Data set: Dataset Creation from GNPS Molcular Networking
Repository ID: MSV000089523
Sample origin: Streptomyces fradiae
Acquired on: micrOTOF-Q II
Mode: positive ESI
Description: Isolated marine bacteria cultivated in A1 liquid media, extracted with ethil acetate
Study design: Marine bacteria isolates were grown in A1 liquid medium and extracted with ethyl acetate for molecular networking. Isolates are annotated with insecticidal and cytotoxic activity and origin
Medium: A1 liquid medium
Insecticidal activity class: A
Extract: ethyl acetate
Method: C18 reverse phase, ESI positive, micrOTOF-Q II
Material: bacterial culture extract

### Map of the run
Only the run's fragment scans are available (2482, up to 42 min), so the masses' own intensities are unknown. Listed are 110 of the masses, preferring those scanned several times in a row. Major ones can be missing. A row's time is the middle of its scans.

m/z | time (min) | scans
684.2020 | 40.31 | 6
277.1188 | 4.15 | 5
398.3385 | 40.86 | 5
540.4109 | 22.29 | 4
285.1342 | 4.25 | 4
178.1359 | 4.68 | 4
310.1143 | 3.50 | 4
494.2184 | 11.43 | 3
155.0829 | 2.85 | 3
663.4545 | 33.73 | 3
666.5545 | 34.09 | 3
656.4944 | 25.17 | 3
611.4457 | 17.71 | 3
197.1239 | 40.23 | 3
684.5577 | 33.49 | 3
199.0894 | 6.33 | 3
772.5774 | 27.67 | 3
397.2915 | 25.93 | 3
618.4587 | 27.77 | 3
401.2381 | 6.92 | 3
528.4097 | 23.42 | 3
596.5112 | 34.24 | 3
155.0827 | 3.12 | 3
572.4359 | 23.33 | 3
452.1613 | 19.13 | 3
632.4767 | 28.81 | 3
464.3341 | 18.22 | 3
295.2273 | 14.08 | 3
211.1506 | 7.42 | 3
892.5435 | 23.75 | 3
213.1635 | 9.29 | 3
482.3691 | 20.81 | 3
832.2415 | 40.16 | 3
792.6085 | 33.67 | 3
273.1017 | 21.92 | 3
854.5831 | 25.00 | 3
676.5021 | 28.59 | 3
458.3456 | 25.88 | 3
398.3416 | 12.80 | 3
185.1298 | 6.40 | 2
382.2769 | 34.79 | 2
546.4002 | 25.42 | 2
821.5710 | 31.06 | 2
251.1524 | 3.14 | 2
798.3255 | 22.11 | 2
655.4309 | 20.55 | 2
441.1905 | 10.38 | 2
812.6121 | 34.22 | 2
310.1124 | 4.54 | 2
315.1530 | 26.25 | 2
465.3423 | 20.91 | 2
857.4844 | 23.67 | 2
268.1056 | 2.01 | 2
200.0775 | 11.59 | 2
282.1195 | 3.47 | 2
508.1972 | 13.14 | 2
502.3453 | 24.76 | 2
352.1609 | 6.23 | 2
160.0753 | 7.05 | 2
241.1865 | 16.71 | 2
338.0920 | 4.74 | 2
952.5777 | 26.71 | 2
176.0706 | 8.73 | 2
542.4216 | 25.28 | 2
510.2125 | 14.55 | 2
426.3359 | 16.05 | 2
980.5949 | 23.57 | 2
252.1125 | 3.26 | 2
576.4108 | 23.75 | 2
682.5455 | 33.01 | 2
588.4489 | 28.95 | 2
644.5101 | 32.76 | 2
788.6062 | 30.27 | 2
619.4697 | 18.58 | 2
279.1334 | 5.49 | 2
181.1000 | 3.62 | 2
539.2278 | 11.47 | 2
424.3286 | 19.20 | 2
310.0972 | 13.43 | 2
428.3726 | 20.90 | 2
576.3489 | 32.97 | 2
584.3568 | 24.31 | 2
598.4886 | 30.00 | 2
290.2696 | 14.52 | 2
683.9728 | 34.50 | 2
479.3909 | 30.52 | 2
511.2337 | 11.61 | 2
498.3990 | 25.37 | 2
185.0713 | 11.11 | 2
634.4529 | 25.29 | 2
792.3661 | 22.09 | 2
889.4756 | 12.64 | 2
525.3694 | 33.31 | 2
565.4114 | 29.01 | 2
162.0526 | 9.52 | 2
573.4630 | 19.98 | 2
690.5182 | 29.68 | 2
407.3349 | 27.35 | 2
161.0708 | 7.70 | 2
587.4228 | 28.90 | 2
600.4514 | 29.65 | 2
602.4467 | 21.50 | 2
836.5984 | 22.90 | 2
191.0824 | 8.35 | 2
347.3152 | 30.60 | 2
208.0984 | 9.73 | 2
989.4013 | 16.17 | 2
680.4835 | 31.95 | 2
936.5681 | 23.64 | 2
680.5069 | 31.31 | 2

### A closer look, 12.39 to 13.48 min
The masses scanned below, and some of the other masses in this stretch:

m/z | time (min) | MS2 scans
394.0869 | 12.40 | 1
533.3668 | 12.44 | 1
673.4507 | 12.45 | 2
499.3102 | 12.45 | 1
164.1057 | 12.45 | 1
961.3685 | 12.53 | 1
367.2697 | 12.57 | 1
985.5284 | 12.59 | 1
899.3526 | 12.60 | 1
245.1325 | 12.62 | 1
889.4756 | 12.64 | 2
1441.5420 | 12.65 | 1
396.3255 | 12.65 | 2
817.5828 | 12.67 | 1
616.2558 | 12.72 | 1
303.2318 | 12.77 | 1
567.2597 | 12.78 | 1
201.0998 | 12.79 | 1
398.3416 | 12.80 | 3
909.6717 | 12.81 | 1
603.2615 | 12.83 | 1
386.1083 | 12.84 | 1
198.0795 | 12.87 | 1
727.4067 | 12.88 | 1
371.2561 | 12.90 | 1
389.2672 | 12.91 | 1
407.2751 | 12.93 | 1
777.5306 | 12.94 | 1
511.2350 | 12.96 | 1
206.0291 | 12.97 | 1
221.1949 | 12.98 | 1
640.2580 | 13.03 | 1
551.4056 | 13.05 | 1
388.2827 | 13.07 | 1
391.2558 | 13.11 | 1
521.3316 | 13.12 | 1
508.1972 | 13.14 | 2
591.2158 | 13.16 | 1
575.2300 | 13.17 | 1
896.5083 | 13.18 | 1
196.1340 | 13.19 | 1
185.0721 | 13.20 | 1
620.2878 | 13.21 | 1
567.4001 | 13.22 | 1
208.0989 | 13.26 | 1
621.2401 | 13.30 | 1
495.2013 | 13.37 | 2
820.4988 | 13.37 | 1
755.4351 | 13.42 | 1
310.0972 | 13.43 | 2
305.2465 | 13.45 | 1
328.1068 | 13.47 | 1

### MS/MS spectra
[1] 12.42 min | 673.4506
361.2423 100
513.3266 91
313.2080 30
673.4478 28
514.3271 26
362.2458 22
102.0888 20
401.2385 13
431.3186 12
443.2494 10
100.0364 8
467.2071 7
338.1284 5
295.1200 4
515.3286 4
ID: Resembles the [M+H]+ spectrum of C2 acyl DFO-D (CCC(=O)N(O)CCCCCNC(=O)CCC(=O)N(O)CCCCCNC(=O)CCC(=O)N(O)CCCCCNC(C)=O, m/z 617.3869); the precursor differs by +C4H8. Formula C32H60N6O9, [M+H]+. Treat the relationship as a lead only.
Peak assignments: 673.4478 C32H61N6O9+ (precursor); 443.2494 C20H35N4O7+; 401.2385 C18H33N4O6+; 361.2423 C16H33N4O5+

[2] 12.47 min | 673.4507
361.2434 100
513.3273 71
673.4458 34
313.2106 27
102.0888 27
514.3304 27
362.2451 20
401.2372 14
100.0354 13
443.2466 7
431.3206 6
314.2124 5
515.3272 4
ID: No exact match. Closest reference: C2 acyl DFO-D, CCC(=O)N(O)CCCCCNC(=O)CCC(=O)N(O)CCCCCNC(=O)CCC(=O)N(O)CCCCCNC(C)=O ([M+H]+ 617.3869), shifted by +56.0626 (+C4H8). That gives C32H60N6O9 ([M+H]+). The scaffold is a hypothesis.
Peak assignments: 673.4458 C32H61N6O9+ (precursor); 515.3272 C26H47N2O8+ loss of C6H14N4O

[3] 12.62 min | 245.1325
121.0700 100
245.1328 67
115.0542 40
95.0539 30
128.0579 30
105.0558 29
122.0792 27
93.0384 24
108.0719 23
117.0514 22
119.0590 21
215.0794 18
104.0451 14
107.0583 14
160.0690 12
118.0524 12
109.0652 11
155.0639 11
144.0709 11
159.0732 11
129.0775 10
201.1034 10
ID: Small ions: 122.0792 C4H12NO3+.

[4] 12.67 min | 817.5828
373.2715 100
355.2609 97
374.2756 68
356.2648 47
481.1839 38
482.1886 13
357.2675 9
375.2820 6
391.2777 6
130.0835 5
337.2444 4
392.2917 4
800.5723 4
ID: Composition C48H81O10+; not identified further. Class: Steroids and steroid derivatives.
Peak assignments: 373.2715 C24H37O3+; 355.2609 C24H35O2+

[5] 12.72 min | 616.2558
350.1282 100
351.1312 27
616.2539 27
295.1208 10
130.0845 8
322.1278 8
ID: Ranked ion formulas (unconfirmed): C35H38NO9+ 0.12.

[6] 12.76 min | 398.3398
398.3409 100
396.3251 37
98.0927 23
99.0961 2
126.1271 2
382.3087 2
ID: Composition C27H44NO+; not identified further.

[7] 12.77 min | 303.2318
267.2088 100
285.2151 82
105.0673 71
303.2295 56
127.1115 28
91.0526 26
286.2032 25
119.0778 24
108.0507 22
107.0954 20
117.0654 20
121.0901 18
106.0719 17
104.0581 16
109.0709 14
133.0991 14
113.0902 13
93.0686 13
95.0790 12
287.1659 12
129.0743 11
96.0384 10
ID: Ion formula probably C20H31O2+. Some main peaks are unassigned, so the spectrum may be mixed.

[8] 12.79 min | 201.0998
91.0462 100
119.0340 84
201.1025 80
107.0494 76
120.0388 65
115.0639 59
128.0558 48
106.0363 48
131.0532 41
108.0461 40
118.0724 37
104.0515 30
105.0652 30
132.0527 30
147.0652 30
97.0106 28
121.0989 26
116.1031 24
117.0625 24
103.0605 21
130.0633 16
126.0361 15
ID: Ion formula probably C12H13N2O+. This scan alone may not settle the call. Some main peaks are unassigned, so the spectrum may be mixed.

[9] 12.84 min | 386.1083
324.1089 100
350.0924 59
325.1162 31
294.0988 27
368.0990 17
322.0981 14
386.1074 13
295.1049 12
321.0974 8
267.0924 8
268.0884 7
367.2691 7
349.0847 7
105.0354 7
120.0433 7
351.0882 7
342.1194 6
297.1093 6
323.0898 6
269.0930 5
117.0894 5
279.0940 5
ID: Ranked ion formulas (unconfirmed): C16H19F2N3O4P+ 0.17.

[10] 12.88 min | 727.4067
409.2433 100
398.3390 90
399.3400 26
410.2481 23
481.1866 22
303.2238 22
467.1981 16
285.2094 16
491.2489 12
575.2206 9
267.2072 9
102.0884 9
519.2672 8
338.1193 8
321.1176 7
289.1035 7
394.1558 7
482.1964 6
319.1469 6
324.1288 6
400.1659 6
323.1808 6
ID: Unknown.

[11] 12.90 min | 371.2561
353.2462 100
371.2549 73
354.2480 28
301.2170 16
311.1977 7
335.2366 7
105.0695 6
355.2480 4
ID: Composition C24H35O3+; not identified further. Class: Steroids and steroid derivatives.
Peak assignments: 371.2549 C24H35O3+ (precursor); 353.2462 C24H33O2+ loss of H2O; 335.2366 C24H31O+ loss of 2 H2O; 311.1977 C21H27O2+ loss of C3H8O; 301.2170 C20H29O2+ loss of C4H6O; 105.0695 C8H9+

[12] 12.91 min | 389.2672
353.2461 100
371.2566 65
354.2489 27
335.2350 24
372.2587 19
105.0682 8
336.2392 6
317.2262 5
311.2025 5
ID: Composition C24H37O4+; not identified further. Class: Steroids and steroid derivatives.
Peak assignments: 371.2566 C24H35O3+ loss of H2O; 353.2461 C24H33O2+ loss of 2 H2O; 335.2350 C24H31O+ loss of 3 H2O; 317.2262 C24H29+; 311.2025 C21H27O2+; 105.0682 C8H9+

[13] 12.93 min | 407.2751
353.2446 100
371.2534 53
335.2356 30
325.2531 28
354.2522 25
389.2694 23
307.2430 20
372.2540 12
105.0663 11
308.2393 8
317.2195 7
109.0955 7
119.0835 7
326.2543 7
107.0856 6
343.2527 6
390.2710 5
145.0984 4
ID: Likely formula C24H38O5 ([M+H]+, ion C24H39O5+). This scan alone may not settle the call.
Peak assignments: 389.2694 C24H37O4+ loss of H2O; 371.2534 C24H35O3+ loss of 2 H2O; 353.2446 C24H33O2+ loss of 3 H2O; 335.2356 C24H31O+; 325.2531 C23H33O+; 119.0835 C9H11+; 107.0856 C8H11+
Structure candidates for C24H38O5 [M+H]+, most likely first: 3-alpha-7-beta-12-keto, CC(CCC(=O)O)C1CCC2C3C(O)CC4CC(O)CCC4(C)C3CC(=O)C12C 6%; 7-Ketodeoxycholic acid, CC(CCC(=O)O)C1CCC2C3C(=O)CC4CC(O)CCC4(C)C3CC(O)C12C 4%; 3alpha,9alpha-Dihydroxy-11-oxo-5beta-cholan-24-oic Acid, CC(CCC(=O)O)C1CCC2C3CCC4CC(O)CCC4(C)C3(O)C(=O)CC12C 3%; other 87%

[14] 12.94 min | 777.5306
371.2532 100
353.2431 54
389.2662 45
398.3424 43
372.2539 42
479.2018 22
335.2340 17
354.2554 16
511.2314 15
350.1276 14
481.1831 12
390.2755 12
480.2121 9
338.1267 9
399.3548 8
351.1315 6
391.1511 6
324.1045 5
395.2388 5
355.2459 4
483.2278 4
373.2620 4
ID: Ion formula probably C48H73O8+.
Peak assignments: 511.2314 C29H35O8+; 481.1831 C27H29O8+; 479.2018 C28H31O7+; 391.1511 C24H23O5+; 389.2662 C24H37O4+; 371.2532 C24H35O3+; 353.2431 C24H33O2+; 335.2340 C24H31O+

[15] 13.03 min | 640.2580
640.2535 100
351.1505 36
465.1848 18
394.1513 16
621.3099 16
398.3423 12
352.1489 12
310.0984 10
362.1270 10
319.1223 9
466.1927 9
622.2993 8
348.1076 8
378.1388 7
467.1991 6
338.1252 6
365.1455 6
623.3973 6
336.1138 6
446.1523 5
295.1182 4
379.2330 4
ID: Ranked ion formulas (unconfirmed): C30H42NO14+ 0.09.

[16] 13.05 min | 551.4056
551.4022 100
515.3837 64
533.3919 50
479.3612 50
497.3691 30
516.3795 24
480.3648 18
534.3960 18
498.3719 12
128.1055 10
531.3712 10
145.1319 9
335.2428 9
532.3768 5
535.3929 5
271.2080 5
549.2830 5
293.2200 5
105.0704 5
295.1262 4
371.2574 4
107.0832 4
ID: Likely formula C31H54N2O6 ([M+H]+, ion C31H55N2O6+).
Peak assignments: 551.4022 C31H55N2O6+ (precursor); 533.3919 C31H53N2O5+ loss of H2O; 515.3837 C31H51N2O4+ loss of 2 H2O; 497.3691 C31H49N2O3+ loss of 3 H2O; 479.3612 C31H47N2O2+; 335.2428 C17H35O6+; 295.1262 C14H19N2O5+; 293.2200 C17H29N2O2+; 145.1319 C7H17N2O+; 128.1055 C7H14NO+; 107.0832 C8H11+; 105.0704 C8H9+

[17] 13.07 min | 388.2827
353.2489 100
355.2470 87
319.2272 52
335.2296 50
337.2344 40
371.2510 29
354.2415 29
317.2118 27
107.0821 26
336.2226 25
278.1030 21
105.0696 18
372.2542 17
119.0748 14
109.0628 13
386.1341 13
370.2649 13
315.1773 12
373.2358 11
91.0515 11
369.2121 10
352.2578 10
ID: Ion formula probably C24H38NO3+.
Peak assignments: 372.2542 C23H34NO3+ loss of CH4; 354.2415 C23H32NO2+; 353.2489 C24H33O2+ loss of H2O + NH3; 352.2578 C24H34NO+ loss of 2 H2O; 319.2272 C20H31O3+ loss of C4H7N; 317.2118 C20H29O3+ loss of C4H9N; 109.0628 C7H9O+; 105.0696 C8H9+

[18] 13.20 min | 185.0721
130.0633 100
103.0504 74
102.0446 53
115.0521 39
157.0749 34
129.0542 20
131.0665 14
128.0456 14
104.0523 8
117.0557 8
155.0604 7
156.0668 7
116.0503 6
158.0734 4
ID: Likely formula C11H8N2O ([M+H]+, ion C11H9N2O+).
Peak assignments: 157.0749 C10H9N2+ loss of CO; 155.0604 C10H7N2+ loss of CH2O; 130.0633 C9H8N+ loss of C2HNO; 116.0503 C8H6N+ loss of C3H3NO; 115.0521 C9H7+ loss of C2H2N2O

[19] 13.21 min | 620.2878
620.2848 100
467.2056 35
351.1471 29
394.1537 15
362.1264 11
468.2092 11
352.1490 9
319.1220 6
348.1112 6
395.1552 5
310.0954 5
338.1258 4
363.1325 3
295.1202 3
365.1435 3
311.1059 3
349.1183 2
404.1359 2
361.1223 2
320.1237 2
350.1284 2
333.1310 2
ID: Ranked ion formulas (unconfirmed): C28H46NO14+ 0.10.

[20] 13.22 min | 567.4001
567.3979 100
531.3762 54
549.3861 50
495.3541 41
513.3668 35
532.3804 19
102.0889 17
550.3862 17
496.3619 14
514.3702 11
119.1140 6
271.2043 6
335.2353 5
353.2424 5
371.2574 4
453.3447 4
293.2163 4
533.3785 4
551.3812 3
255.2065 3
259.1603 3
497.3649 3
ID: Ion formula probably C31H55N2O7+.
Peak assignments: 567.3979 C31H55N2O7+ (precursor); 549.3861 C31H53N2O6+ loss of H2O; 531.3762 C31H51N2O5+ loss of 2 H2O; 513.3668 C31H49N2O4+ loss of 3 H2O; 496.3619 C28H50NO6+ loss of C3H5NO; 495.3541 C31H47N2O3+; 453.3447 C29H45N2O2+; 353.2424 C19H33N2O4+; 335.2353 C19H31N2O3+; 271.2043 C19H27O+; 102.0889 C5H12NO+

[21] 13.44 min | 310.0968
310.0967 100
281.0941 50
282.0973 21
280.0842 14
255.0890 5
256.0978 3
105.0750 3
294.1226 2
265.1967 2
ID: Precursor loses CH2O to 280.0842. Ranked ion formulas (unconfirmed): C14H17ClN3O3+ 0.10.

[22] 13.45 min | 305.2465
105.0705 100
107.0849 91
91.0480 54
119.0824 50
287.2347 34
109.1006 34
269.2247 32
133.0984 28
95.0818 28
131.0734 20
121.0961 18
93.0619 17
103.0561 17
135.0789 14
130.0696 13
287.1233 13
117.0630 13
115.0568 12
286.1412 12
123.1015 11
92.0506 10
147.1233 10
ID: Composition C20H33O2+; not identified further.

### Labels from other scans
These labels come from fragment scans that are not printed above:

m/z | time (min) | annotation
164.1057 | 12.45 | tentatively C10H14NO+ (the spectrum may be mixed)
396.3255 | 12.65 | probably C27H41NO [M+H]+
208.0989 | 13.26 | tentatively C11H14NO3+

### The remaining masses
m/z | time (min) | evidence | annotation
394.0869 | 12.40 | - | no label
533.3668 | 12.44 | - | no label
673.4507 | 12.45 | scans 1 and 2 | probably C32H60N6O9 [M+H]+
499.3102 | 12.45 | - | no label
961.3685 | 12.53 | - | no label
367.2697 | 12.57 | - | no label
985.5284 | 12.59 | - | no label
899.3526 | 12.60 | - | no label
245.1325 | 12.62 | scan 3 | no label
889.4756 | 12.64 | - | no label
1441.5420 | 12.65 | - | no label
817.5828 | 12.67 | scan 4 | C48H81O10+
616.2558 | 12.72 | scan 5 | no label
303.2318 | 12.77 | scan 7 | tentatively C20H31O2+ (the spectrum may be mixed)
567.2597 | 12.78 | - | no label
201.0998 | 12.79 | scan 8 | tentatively C12H13N2O+ (the spectrum may be mixed)
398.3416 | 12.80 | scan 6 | probably C27H44NO+
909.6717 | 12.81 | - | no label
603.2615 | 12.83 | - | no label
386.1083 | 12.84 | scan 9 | no label
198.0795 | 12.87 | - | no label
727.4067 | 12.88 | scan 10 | no label
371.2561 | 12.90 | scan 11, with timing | probably [M+H-2H2O]+ of the molecule that gives 407.2751 (C24H38O5)
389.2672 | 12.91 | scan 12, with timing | probably [M+H-H2O]+ of the molecule that gives 407.2751 (C24H38O5)
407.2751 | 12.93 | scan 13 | probably C24H38O5 [M+H]+
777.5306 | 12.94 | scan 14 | tentatively C48H73O8+
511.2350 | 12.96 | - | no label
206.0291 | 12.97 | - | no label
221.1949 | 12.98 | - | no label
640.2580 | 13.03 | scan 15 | no label
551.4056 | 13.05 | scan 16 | probably C31H54N2O6 [M+H]+
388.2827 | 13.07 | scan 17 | tentatively C24H38NO3+
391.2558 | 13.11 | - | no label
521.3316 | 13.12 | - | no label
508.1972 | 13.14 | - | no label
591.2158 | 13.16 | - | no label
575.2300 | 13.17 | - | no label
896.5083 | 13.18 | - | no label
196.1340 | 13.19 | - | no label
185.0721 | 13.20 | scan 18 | probably C11H8N2O [M+H]+
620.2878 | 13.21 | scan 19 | no label
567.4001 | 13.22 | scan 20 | tentatively C31H55N2O7+
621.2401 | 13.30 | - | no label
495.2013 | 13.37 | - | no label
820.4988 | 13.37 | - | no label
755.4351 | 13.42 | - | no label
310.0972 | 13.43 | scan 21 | no label
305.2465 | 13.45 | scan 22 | probably C20H33O2+
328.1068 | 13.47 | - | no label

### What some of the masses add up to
- At 12.93 min, 3 masses probably come from one molecule, C24H38O5: 407.2751 [M+H]+, 389.2672 [M+H-H2O]+ and 371.2561 [M+H-2H2O]+.